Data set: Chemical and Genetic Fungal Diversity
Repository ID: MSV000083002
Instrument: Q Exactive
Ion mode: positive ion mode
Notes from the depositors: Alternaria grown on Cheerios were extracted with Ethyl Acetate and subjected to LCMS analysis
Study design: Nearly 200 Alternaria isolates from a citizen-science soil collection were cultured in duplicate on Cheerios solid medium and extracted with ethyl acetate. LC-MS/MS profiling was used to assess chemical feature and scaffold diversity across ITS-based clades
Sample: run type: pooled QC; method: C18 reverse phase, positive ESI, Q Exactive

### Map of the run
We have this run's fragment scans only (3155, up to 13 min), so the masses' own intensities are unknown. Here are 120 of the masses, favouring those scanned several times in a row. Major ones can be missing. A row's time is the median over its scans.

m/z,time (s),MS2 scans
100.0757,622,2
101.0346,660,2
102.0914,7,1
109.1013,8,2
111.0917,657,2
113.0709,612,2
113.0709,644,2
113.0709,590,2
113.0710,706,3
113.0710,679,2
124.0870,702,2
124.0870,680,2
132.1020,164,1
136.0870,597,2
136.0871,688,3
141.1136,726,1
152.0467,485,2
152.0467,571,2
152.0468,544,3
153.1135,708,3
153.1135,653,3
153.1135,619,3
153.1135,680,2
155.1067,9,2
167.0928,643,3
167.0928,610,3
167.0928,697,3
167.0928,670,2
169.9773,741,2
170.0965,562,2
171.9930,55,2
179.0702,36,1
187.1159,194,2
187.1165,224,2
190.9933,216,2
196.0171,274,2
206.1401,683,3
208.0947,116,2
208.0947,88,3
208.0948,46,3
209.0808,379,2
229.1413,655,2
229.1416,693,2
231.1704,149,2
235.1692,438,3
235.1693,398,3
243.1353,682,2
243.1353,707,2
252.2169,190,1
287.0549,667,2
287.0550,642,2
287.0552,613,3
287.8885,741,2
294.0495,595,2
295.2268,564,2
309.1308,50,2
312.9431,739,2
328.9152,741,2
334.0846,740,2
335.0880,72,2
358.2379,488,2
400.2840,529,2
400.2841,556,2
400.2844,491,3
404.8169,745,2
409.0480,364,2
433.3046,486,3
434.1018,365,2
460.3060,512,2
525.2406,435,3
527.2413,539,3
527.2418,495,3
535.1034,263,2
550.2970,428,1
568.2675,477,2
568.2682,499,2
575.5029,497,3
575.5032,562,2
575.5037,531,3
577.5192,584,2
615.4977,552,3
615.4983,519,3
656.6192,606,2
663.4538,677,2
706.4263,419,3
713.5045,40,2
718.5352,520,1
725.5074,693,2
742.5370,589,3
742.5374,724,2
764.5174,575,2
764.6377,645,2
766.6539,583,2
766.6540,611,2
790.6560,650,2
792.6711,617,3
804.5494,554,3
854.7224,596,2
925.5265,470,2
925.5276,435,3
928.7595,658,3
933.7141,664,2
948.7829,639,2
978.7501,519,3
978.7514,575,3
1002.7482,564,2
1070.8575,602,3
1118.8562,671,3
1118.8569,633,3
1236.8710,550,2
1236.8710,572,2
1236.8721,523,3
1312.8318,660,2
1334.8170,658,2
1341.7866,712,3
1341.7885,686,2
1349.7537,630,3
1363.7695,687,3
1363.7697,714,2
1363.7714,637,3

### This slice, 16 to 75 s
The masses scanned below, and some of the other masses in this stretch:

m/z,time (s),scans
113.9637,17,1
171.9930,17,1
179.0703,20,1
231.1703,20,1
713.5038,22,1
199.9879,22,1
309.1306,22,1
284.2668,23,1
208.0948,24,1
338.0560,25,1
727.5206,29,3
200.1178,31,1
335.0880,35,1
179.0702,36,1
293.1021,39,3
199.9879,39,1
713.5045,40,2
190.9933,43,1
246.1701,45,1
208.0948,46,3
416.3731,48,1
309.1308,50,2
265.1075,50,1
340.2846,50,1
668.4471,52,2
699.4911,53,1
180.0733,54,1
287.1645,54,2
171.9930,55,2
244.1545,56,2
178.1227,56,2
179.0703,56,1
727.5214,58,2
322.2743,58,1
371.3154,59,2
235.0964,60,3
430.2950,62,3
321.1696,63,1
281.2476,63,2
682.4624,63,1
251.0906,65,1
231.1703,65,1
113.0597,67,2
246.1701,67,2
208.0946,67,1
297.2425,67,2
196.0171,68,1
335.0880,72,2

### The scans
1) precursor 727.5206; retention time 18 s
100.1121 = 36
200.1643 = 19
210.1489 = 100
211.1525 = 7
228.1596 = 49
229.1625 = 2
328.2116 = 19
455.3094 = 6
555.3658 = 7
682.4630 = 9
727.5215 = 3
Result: Tentative composition C38H71N4O9+.
Peaks: 727.5215 C38H71N4O9+ precursor; 682.4630 C36H64N3O9+ loss of C2H7N; 555.3658 C29H51N2O8+ loss of C9H20N2O; 328.2116 C17H30NO5+; 228.1596 C12H22NO3+; 210.1489 C12H20NO2+; 200.1643 C11H22NO2+; 100.1121 C6H14N+

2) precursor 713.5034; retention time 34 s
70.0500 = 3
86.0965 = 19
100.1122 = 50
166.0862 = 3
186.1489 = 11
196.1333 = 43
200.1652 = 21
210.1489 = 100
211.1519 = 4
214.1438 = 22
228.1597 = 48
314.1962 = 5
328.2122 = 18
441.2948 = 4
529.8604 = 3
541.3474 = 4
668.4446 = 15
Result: Mass differences fit C2H7N to 668.4446. Small ions: 100.1122 C6H14N+, 86.0965 C5H12N+. Candidate ion formulas, none certain: C37H69N4O9+ 0.10. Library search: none.

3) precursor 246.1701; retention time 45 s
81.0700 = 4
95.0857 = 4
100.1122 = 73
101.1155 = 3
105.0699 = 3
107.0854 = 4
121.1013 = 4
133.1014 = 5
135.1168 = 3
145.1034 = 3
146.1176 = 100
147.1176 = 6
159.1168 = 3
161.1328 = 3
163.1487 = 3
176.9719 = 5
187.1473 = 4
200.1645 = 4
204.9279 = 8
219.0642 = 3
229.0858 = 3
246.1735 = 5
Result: The ion is C12H24NO4+. Likely class: Carboxylic acids and derivatives.
Peaks: 200.1645 C11H22NO2+ loss of CH2O2; 147.1176 C11H15+; 146.1176 C7H16NO2+ loss of C5H8O2; 133.1014 C10H13+; 121.1013 C9H13+; 107.0854 C8H11+; 100.1122 C6H14N+ loss of C6H10O4; 95.0857 C7H11+ loss of C5H13NO4; 81.0700 C6H9+ loss of C6H15NO4

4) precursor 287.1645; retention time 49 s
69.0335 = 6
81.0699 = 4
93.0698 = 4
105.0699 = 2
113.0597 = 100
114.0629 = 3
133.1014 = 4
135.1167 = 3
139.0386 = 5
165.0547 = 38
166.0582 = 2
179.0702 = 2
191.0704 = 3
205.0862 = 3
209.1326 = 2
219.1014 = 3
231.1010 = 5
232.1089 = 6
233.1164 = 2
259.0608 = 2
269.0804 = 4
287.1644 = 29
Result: The ion is C18H23O3+.
Peaks: 287.1644 C18H23O3+ precursor; 231.1010 C14H15O3+ loss of C4H8; 165.0547 C9H9O3+ loss of C9H14; 139.0386 C7H7O3+ loss of C11H16; 133.1014 C10H13+ loss of C8H10O3; 113.0597 C6H9O2+ loss of C12H14O; 81.0699 C6H9+; 69.0335 C4H5O+

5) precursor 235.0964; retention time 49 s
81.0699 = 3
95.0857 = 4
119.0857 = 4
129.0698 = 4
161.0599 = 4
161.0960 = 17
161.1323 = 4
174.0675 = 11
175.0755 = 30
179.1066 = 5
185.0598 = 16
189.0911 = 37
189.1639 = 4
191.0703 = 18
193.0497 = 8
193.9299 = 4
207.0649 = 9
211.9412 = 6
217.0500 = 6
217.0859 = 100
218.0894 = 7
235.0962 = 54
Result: Ion C13H15O4+, likely [M+H]+ of C13H14O4; structure open.
Peaks: 235.0962 C13H15O4+ precursor; 217.0859 C13H13O3+ loss of H2O; 207.0649 C11H11O4+ loss of C2H4; 193.0497 C10H9O4+ loss of C3H6; 191.0703 C11H11O3+ loss of C2H4O; 189.0911 C12H13O2+ loss of CH2O2; 185.0598 C12H9O2+; 179.1066 C11H15O2+ loss of C2O2; 175.0755 C11H11O2+ loss of C2H4O2; 174.0675 C11H10O2+•; 161.0960 C11H13O+ loss of C2H2O3; 161.0599 C10H9O2+ loss of C3H6O2; 119.0857 C9H11+ loss of C4H4O4; 95.0857 C7H11+ loss of C6H4O4

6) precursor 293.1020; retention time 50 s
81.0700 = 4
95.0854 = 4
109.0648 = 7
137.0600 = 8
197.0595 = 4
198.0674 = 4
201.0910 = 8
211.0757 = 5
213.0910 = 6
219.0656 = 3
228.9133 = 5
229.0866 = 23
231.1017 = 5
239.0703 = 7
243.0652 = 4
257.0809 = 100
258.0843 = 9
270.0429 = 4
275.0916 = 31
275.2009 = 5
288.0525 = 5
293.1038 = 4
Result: C15H16O6, [M+H]+: Altenuene or an isomer (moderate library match). COc1cc(O)c2c(c1)C1=CC(O)C(O)CC1(C)OC2=O. Belongs to Organoheterocyclic compounds / Benzopyrans.
Peaks: 293.1038 C15H17O6+ precursor; 275.0916 C15H15O5+ loss of H2O; 257.0809 C15H13O4+ loss of 2 H2O; 239.0703 C15H11O3+ loss of 3 H2O; 231.1017 C14H15O3+ loss of CH2O3; 229.0866 C14H13O3+ loss of CH2O2 + H2O; 213.0910 C14H13O2+ loss of CH4O4; 211.0757 C14H11O2+; 201.0910 C13H13O2+ loss of C2H4O4; 197.0595 C13H9O2+

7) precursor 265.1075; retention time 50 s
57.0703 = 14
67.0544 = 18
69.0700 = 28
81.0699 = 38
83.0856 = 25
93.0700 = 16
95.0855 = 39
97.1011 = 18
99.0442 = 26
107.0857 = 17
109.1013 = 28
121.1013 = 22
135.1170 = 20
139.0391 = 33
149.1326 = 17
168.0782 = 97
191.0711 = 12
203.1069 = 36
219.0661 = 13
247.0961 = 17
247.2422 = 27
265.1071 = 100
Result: The ion is C14H17O5+.
Peaks: 265.1071 C14H17O5+ precursor; 247.0961 C14H15O4+ loss of H2O; 219.0661 C12H11O4+ loss of C2H6O; 203.1069 C13H15O2+ loss of CH2O3; 191.0711 C11H11O3+ loss of C3H6O2; 168.0782 C9H12O3+•; 149.1326 C11H17+ loss of C3O5; 139.0391 C7H7O3+ loss of C7H10O2; 135.1170 C10H15+ loss of C4H2O5; 121.1013 C9H13+ loss of C5H4O5; 109.1013 C8H13+ loss of C6H4O5; 107.0857 C8H11+ loss of C6H6O5; 99.0442 C5H7O2+ loss of C9H10O3; 97.1011 C7H13+ loss of C7H4O5; 95.0855 C7H11+ loss of C7H6O5; 93.0700 C7H9+ loss of C7H8O5; 83.0856 C6H11+ loss of C8H6O5; 81.0699 C6H9+ loss of C8H8O5; 69.0700 C5H9+ loss of C9H8O5; 67.0544 C5H7+ loss of C9H10O5; 57.0703 C4H9+

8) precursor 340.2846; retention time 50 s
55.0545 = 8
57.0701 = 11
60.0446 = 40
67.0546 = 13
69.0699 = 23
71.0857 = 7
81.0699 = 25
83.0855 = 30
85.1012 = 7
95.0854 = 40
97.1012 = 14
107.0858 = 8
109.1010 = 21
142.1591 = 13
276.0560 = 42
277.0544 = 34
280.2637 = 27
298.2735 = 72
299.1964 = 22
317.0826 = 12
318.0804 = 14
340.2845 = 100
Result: The ion is C20H38NO3+.
Peaks: 340.2845 C20H38NO3+ precursor; 298.2735 C18H36NO2+ loss of C2H2O; 280.2637 C18H34NO+ loss of C2H4O2; 142.1591 C9H20N+ loss of C11H18O3; 109.1010 C8H13+; 107.0858 C8H11+; 97.1012 C7H13+; 95.0854 C7H11+; 85.1012 C6H13+; 83.0855 C6H11+; 81.0699 C6H9+; 71.0857 C5H11+; 69.0699 C5H9+; 67.0546 C5H7+; 60.0446 C2H6NO+; 57.0701 C4H9+; 55.0545 C4H7+

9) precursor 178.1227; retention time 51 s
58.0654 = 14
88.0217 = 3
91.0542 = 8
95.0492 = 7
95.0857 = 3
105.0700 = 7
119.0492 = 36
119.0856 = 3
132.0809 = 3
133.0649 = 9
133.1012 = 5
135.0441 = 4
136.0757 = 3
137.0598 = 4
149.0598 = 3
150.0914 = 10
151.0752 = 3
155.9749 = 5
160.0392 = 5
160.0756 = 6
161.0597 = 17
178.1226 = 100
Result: The ion is C11H16NO+.
Peaks: 178.1226 C11H16NO+ precursor; 150.0914 C9H12NO+ loss of C2H4; 136.0757 C8H10NO+ loss of C3H6; 133.1012 C10H13+ loss of CH3NO; 133.0649 C9H9O+ loss of C2H7N; 132.0809 C9H10N+ loss of C2H6O; 119.0856 C9H11+ loss of C2H5NO; 119.0492 C8H7O+ loss of C3H9N; 105.0700 C8H9+ loss of C3H7NO; 95.0857 C7H11+ loss of C4H5NO; 95.0492 C6H7O+ loss of C5H9N; 91.0542 C7H7+ loss of C4H9NO; 58.0654 C3H8N+ loss of C8H8O
Structure candidates for C11H16NO [M]+, most likely first: (2-formylphenyl)methyl-trimethylazanium, C[N+](C)(C)Cc1ccccc1C=O 0.25; trimethyl(phenacyl)azanium, C[N+](C)(C)CC(=O)c1ccccc1 0.04; (3-formylphenyl)methyl-trimethylazanium, C[N+](C)(C)Cc1cccc(C=O)c1 0.03; something else 0.68

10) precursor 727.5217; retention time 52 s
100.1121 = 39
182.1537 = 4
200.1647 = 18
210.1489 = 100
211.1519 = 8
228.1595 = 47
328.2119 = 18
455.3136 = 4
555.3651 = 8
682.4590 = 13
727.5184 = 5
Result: Tentative composition C38H71N4O9+.
Peaks: 727.5184 C38H71N4O9+ precursor; 555.3651 C29H51N2O8+ loss of C9H20N2O; 455.3136 C24H43N2O6+; 328.2119 C17H30NO5+; 228.1595 C12H22NO3+; 210.1489 C12H20NO2+; 200.1647 C11H22NO2+; 100.1121 C6H14N+

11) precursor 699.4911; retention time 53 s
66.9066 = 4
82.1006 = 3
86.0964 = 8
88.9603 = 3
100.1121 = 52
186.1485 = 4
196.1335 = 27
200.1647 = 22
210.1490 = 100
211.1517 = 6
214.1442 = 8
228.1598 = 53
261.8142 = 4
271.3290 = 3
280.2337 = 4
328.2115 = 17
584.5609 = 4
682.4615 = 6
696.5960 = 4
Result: Tentative: Enniatin A (C36H63N3O9, [M+NH4]+), CCC(C)C1C(=O)OC(C(C)C)C(=O)N(C)C(C(C)CC)C(=O)OC(C(C)C)C(=O)N(C)C(C(C)CC)C(=O)OC(C(C)C)C(=O)N1C, or a close isomer. Compound class: Organic acids and derivatives > Peptidomimetics.
Peaks: 328.2115 C17H30NO5+; 228.1598 C12H22NO3+; 210.1490 C12H20NO2+; 200.1647 C11H22NO2+; 100.1121 C6H14N+

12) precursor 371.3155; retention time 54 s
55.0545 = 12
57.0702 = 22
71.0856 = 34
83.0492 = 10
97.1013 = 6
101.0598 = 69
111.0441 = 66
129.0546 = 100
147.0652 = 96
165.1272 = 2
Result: Di(2-ethylhexyl) adipate, C22H42O4, [M+H]+, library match (level 2). SMILES CCCCC(CC)COC(=O)CCCCC(=O)OCC(CC)CCCC. (Fatty Acyls).
Peaks: 147.0652 C6H11O4+; 129.0546 C6H9O3+; 111.0441 C6H7O2+; 101.0598 C5H9O2+; 83.0492 C5H7O+; 71.0856 C5H11+; 57.0702 C4H9+ (piece *CCCC); 55.0545 C4H7+

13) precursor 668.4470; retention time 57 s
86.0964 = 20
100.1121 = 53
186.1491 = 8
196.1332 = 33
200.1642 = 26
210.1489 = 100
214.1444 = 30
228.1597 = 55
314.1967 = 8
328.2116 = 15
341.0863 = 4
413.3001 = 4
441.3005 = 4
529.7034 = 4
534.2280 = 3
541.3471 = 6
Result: [M+H]+ of C35H61N3O9; a weak lead is CCC(C)C1C(=O)OC(C(C)C)C(=O)N(C)C(CC(C)C)C(=O)OC(C(C)C)C(=O)N(C)C(C(C)C)C(=O)OC(C(C)C)C(=O)N1C or something close to it. Likely class: Peptidomimetics.
Peaks: 541.3471 C28H49N2O8+ loss of C7H13NO; 413.3001 C22H41N2O5+; 341.0863 C15H17O9+; 328.2116 C17H30NO5+; 314.1967 C16H28NO5+; 228.1597 C12H22NO3+; 214.1444 C11H20NO3+; 210.1489 C12H20NO2+; 200.1642 C11H22NO2+; 196.1332 C11H18NO2+; 186.1491 C10H20NO2+; 100.1121 C6H14N+; 86.0964 C5H12N+

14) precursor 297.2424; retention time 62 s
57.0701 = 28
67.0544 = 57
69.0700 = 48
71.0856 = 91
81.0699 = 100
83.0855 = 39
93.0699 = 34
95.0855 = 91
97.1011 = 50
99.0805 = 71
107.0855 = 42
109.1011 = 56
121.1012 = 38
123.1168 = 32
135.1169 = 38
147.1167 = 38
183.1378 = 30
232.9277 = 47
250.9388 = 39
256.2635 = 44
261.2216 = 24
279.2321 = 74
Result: The ion is C18H33O3+.
Peaks: 279.2321 C18H31O2+ loss of H2O; 261.2216 C18H29O+ loss of 2 H2O; 183.1378 C11H19O2+ loss of C7H14O; 147.1167 C11H15+; 135.1169 C10H15+ loss of C8H18O3; 123.1168 C9H15+ loss of C9H18O3; 121.1012 C9H13+ loss of C9H20O3; 109.1011 C8H13+ loss of C10H20O3; 107.0855 C8H11+ loss of C10H22O3; 99.0805 C6H11O+ loss of C12H22O2; 97.1011 C7H13+; 95.0855 C7H11+; 93.0699 C7H9+; 83.0855 C6H11+; 81.0699 C6H9+; 71.0856 C5H11+; 69.0700 C5H9+; 67.0544 C5H7+; 57.0701 C4H9+

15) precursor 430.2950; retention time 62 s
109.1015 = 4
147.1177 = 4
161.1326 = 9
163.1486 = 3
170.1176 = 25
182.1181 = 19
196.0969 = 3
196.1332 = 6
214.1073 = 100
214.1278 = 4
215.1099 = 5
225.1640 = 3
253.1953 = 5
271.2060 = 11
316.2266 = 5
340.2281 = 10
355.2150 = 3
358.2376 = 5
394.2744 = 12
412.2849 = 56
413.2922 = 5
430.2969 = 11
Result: [M+H]+ of C26H39NO4; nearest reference CCC(C)c1c(O)c(C(=O)C2C3C(C)CC(C)CC3C=CC2C2(C)OC2C)c(O)n1C, or a close isomer.
Peaks: 430.2969 C26H40NO4+ precursor; 412.2849 C26H38NO3+ loss of H2O; 394.2744 C26H36NO2+ loss of 2 H2O; 358.2376 C22H32NO3+ loss of C4H8O; 340.2281 C22H30NO2+ loss of C4H10O2; 316.2266 C20H30NO2+ loss of C6H10O2; 225.1640 C17H21+; 214.1073 C10H16NO4+; 196.1332 C11H18NO2+; 196.0969 C10H14NO3+; 182.1181 C10H16NO2+; 170.1176 C9H16NO2+; 163.1486 C12H19+; 161.1326 C12H17+; 147.1177 C11H15+; 109.1015 C8H13+

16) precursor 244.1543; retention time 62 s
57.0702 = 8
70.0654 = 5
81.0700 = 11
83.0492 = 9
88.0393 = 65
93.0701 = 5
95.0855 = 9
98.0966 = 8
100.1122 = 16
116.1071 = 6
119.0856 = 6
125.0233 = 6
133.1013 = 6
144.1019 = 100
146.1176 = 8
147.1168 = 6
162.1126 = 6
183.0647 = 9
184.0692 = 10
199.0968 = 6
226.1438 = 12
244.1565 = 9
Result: The ion is C12H22NO4+. Likely class: Carboxylic acids and derivatives.
Peaks: 244.1565 C12H22NO4+ precursor; 226.1438 C12H20NO3+ loss of H2O; 199.0968 C10H15O4+ loss of C2H7N; 162.1126 C7H16NO3+ loss of C5H6O; 147.1168 C11H15+; 146.1176 C7H16NO2+ loss of C5H6O2; 144.1019 C7H14NO2+ loss of C5H8O2; 133.1013 C10H13+; 125.0233 C6H5O3+; 119.0856 C9H11+; 116.1071 C6H14NO+ loss of C6H8O3; 100.1122 C6H14N+ loss of C6H8O4; 98.0966 C6H12N+ loss of C6H10O4; 95.0855 C7H11+ loss of C5H11NO4; 93.0701 C7H9+ loss of C5H13NO4; 88.0393 C3H6NO2+ loss of C9H16O2; 83.0492 C5H7O+ loss of C7H15NO3; 81.0700 C6H9+ loss of C6H13NO4; 70.0654 C4H8N+ loss of C8H14O4; 57.0702 C4H9+ loss of C8H13NO4

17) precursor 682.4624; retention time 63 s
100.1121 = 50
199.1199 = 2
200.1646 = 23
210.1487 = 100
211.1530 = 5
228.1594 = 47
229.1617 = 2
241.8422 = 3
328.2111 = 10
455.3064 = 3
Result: C36H63N3O9, seen as [M+H]+. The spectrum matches Enniatin A, CCC(C)C1C(=O)OC(C(C)C)C(=O)N(C)C(C(C)CC)C(=O)OC(C(C)C)C(=O)N(C)C(C(C)CC)C(=O)OC(C(C)C)C(=O)N1C (MSI level 2). Isomers are not excluded. (Organic acids and derivatives / Peptidomimetics).
Peaks: 328.2111 C17H30NO5+; 228.1594 C12H22NO3+; 210.1487 C12H20NO2+; 200.1646 C11H22NO2+; 100.1121 C6H14N+

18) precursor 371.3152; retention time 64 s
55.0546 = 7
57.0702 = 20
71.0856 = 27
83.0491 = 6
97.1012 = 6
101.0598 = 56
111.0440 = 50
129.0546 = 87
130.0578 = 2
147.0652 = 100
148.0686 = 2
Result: [M+H]+ of Di(2-ethylhexyl) adipate (C22H42O4); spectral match. C(CCC)C(CC)COC(=O)CCCCC(=O)OCC(CC)CCCC. (Lipids and lipid-like molecules > Fatty Acyls).
Peaks: 147.0652 C6H11O4+; 129.0546 C6H9O3+; 111.0440 C6H7O2+; 101.0598 C5H9O2+; 83.0491 C5H7O+; 71.0856 C5H11+; 57.0702 C4H9+ (piece *CCCC); 55.0546 C4H7+

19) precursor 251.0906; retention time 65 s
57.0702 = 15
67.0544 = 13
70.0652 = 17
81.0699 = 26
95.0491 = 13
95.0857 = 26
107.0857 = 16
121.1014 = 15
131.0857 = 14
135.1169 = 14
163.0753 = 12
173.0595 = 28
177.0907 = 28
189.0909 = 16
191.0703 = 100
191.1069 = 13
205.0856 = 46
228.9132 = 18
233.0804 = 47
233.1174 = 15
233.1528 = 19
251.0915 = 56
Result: Formula only (level 4): C13H14O5, [M+H]+.
Peaks: 251.0915 C13H15O5+ precursor; 233.0804 C13H13O4+ loss of H2O; 205.0856 C12H13O3+ loss of CH2O2; 191.0703 C11H11O3+ loss of C2H4O2; 189.0909 C12H13O2+ loss of CH2O3; 177.0907 C11H13O2+ loss of C2H2O3; 173.0595 C11H9O2+ loss of C2H6O3; 163.0753 C10H11O2+ loss of C3H4O3; 135.1169 C10H15+ loss of C3O5; 131.0857 C10H11+ loss of C3H4O5; 121.1014 C9H13+ loss of C4H2O5; 107.0857 C8H11+ loss of C5H4O5; 95.0857 C7H11+ loss of C6H4O5; 95.0491 C6H7O+ loss of C7H8O4; 81.0699 C6H9+ loss of C7H6O5; 67.0544 C5H7+ loss of C8H8O5; 57.0702 C4H9+ loss of C9H6O5

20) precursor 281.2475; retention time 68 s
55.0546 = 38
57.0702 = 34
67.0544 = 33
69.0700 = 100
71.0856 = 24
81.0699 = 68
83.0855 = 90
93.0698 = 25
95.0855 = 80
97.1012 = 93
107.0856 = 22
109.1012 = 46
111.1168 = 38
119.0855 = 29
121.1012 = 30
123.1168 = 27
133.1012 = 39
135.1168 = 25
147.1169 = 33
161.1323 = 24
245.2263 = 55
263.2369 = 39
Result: The ion is C18H33O2+. Likely class: Fatty Acyls.
Peaks: 263.2369 C18H31O+ loss of H2O; 245.2263 C18H29+ loss of 2 H2O; 147.1169 C11H15+; 135.1168 C10H15+ loss of C8H18O2; 133.1012 C10H13+; 123.1168 C9H15+ loss of C9H18O2; 121.1012 C9H13+ loss of C9H20O2; 119.0855 C9H11+; 111.1168 C8H15+ loss of C10H18O2; 109.1012 C8H13+ loss of C10H20O2; 107.0856 C8H11+ loss of C10H22O2; 97.1012 C7H13+ loss of C11H20O2; 95.0855 C7H11+ loss of C11H22O2; 93.0698 C7H9+ loss of C11H24O2; 83.0855 C6H11+ loss of C12H22O2; 81.0699 C6H9+; 71.0856 C5H11+; 69.0700 C5H9+; 67.0544 C5H7+; 57.0702 C4H9+; 55.0546 C4H7+

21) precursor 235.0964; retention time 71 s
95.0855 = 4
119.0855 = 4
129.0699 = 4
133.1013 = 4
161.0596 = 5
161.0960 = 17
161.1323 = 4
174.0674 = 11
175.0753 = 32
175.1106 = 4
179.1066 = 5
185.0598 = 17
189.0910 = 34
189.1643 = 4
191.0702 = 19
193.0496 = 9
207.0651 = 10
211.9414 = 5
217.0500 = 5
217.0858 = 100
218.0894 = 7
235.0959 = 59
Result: Ion C13H15O4+, likely [M+H]+ of C13H14O4; structure open.
Peaks: 235.0959 C13H15O4+ precursor; 217.0858 C13H13O3+ loss of H2O; 207.0651 C11H11O4+ loss of C2H4; 193.0496 C10H9O4+ loss of C3H6; 191.0702 C11H11O3+ loss of C2H4O; 189.0910 C12H13O2+ loss of CH2O2; 185.0598 C12H9O2+; 179.1066 C11H15O2+ loss of C2O2; 175.0753 C11H11O2+ loss of C2H4O2; 174.0674 C11H10O2+•; 161.0960 C11H13O+ loss of C2H2O3; 161.0596 C10H9O2+ loss of C3H6O2; 133.1013 C10H13+ loss of C3H2O4; 119.0855 C9H11+ loss of C4H4O4; 95.0855 C7H11+ loss of C6H4O4

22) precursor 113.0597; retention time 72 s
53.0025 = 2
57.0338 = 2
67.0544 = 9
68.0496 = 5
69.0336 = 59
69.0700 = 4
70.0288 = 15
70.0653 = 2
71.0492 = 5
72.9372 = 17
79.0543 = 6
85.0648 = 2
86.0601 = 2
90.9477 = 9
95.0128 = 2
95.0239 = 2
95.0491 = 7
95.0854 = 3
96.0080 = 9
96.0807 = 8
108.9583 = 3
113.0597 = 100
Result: The ion is C6H9O2+. Possibly formed in the source.
Peaks: 113.0597 C6H9O2+ precursor; 95.0491 C6H7O+ loss of H2O; 85.0648 C5H9O+ loss of CO; 71.0492 C4H7O+ loss of C2H2O; 69.0700 C5H9+ loss of CO2; 69.0336 C4H5O+ loss of C2H4O; 67.0544 C5H7+ loss of CH2O2

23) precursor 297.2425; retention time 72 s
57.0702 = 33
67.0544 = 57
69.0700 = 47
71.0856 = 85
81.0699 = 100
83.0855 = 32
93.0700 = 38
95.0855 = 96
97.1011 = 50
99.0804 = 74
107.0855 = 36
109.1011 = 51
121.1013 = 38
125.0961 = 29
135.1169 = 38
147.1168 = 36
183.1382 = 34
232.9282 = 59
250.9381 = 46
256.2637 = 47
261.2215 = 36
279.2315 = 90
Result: The ion is C18H33O3+.
Peaks: 279.2315 C18H31O2+ loss of H2O; 261.2215 C18H29O+ loss of 2 H2O; 183.1382 C11H19O2+ loss of C7H14O; 147.1168 C11H15+; 135.1169 C10H15+ loss of C8H18O3; 125.0961 C8H13O+ loss of C10H20O2; 121.1013 C9H13+ loss of C9H20O3; 109.1011 C8H13+ loss of C10H20O3; 107.0855 C8H11+ loss of C10H22O3; 99.0804 C6H11O+ loss of C12H22O2; 97.1011 C7H13+; 95.0855 C7H11+; 93.0700 C7H9+; 83.0855 C6H11+; 81.0699 C6H9+; 71.0856 C5H11+; 69.0700 C5H9+; 67.0544 C5H7+; 57.0702 C4H9+

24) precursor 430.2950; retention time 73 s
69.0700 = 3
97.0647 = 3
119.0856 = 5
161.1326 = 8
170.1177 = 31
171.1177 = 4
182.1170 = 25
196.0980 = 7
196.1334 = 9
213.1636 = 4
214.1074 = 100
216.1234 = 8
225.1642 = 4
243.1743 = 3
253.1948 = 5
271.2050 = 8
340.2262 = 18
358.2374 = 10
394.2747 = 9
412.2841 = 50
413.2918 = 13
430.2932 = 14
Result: C26H39NO4, [M+H]+, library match (level 2). SMILES CCC(C)c1c(O)c(C(=O)C2C3C(C)CC(C)CC3C=CC2C2(C)OC2C)c(O)n1C Stereochemistry is not determined.
Peaks: 430.2932 C26H40NO4+ precursor; 412.2841 C26H38NO3+ loss of H2O; 394.2747 C26H36NO2+ loss of 2 H2O; 358.2374 C22H32NO3+ (piece *C1C=CC2CC(C)CC(C)C2C1C(=O)c1c(O)c(C(C)CC)n(C)c1O); 340.2262 C22H30NO2+ loss of C4H10O2; 243.1743 C17H23O+ loss of C9H17NO3; 225.1642 C17H21+; 214.1074 C10H16NO4+; 213.1636 C16H21+; 196.1334 C11H18NO2+; 182.1170 C10H16NO2+; 171.1177 C13H15+; 170.1177 C9H16NO2+ (piece *c1c(O)c(C(C)CC)n(C)c1O); 161.1326 C12H17+; 119.0856 C9H11+; 97.0647 C6H9O+; 69.0700 C5H9+

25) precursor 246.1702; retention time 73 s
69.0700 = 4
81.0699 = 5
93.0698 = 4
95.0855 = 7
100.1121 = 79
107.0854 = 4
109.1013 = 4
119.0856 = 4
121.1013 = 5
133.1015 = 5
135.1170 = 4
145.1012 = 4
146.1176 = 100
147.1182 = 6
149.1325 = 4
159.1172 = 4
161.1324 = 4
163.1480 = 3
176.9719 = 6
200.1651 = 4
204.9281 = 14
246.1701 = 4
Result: The ion is C12H24NO4+. Likely class: Carboxylic acids and derivatives.
Peaks: 246.1701 C12H24NO4+ precursor; 200.1651 C11H22NO2+ loss of CH2O2; 149.1325 C11H17+; 146.1176 C7H16NO2+ loss of C5H8O2; 145.1012 C11H13+; 133.1015 C10H13+; 121.1013 C9H13+; 109.1013 C8H13+ loss of C4H11NO4; 107.0854 C8H11+; 100.1121 C6H14N+ loss of C6H10O4; 95.0855 C7H11+ loss of C5H13NO4; 93.0698 C7H9+; 81.0699 C6H9+ loss of C6H15NO4

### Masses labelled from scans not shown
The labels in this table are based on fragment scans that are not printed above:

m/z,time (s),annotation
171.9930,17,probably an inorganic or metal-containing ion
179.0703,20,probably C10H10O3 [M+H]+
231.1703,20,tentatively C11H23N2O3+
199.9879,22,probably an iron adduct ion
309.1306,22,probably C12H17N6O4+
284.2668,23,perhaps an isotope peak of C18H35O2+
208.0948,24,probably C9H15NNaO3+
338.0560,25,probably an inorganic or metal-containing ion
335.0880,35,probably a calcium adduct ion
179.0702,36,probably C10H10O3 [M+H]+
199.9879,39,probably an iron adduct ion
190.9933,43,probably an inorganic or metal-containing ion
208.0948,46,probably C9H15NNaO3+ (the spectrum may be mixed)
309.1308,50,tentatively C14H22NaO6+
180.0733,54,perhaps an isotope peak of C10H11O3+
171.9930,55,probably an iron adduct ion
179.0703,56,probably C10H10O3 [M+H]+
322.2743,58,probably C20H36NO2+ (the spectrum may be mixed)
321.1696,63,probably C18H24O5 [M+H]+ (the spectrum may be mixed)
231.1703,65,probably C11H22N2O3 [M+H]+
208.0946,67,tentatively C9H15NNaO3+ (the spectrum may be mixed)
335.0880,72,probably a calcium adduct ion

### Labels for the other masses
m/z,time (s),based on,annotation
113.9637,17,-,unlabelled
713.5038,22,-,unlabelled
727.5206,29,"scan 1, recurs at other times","tentatively C38H71N4O9+ (perhaps background, or a peak's tail)"
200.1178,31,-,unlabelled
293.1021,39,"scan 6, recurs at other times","tentatively Altenuene or an isomer, C15H16O6 [M+H]+ (perhaps background, or a peak's tail)"
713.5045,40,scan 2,unlabelled
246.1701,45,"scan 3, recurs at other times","C12H24NO4+ (perhaps background, or a peak's tail)"
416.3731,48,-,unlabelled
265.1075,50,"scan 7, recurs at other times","C14H17O5+ (perhaps background, or a peak's tail)"
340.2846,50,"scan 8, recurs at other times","C20H38NO3+ (perhaps background, or a peak's tail)"
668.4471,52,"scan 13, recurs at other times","tentatively CCC(C)C1C(=O)OC(C(C)C)C(=O)N(C)C(CC(C)C)C(=O)OC(C(C)C)C(=O)N(C)C(C(C)C)C(=O)OC(C(C)C)C(=O)N1C or an isomer, C35H61N3O9 [M+H]+ (perhaps background, or a peak's tail)"
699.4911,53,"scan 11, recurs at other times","tentatively Enniatin A or an isomer, C36H63N3O9 [M+NH4]+ (perhaps background, or a peak's tail)"
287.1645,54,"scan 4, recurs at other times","C18H23O3+ (perhaps background, or a peak's tail)"
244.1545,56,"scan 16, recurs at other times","C12H22NO4+ (perhaps background, or a peak's tail)"
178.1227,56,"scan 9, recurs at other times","C11H16NO+ (perhaps background, or a peak's tail)"
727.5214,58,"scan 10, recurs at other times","tentatively C38H71N4O9+ (perhaps background, or a peak's tail)"
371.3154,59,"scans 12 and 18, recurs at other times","putatively Di(2-ethylhexyl) adipate, C22H42O4 [M+H]+, usually a lab contaminant (perhaps background, or a peak's tail)"
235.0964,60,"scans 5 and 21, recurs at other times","probably C13H14O4 [M+H]+ (perhaps background, or a peak's tail)"
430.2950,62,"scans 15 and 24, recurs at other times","putatively CCC(C)c1c(O)c(C(=O)C2C3C(C)CC(C)CC3C=CC2C2(C)OC2C)c(O)n1C, C26H39NO4 [M+H]+ (perhaps background, or a peak's tail)"
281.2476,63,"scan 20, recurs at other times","C18H33O2+ (perhaps background, or a peak's tail)"
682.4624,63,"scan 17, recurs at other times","putatively Enniatin A or an isomer, C36H63N3O9 [M+H]+ (perhaps background, or a peak's tail)"
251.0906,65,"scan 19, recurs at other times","probably C13H14O5 [M+H]+ (perhaps background, or a peak's tail)"
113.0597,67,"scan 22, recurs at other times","C6H9O2+ (perhaps background, or a peak's tail)"
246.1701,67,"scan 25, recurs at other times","C12H24NO4+ (perhaps background, or a peak's tail)"
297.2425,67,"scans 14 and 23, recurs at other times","C18H33O3+ (perhaps background, or a peak's tail)"
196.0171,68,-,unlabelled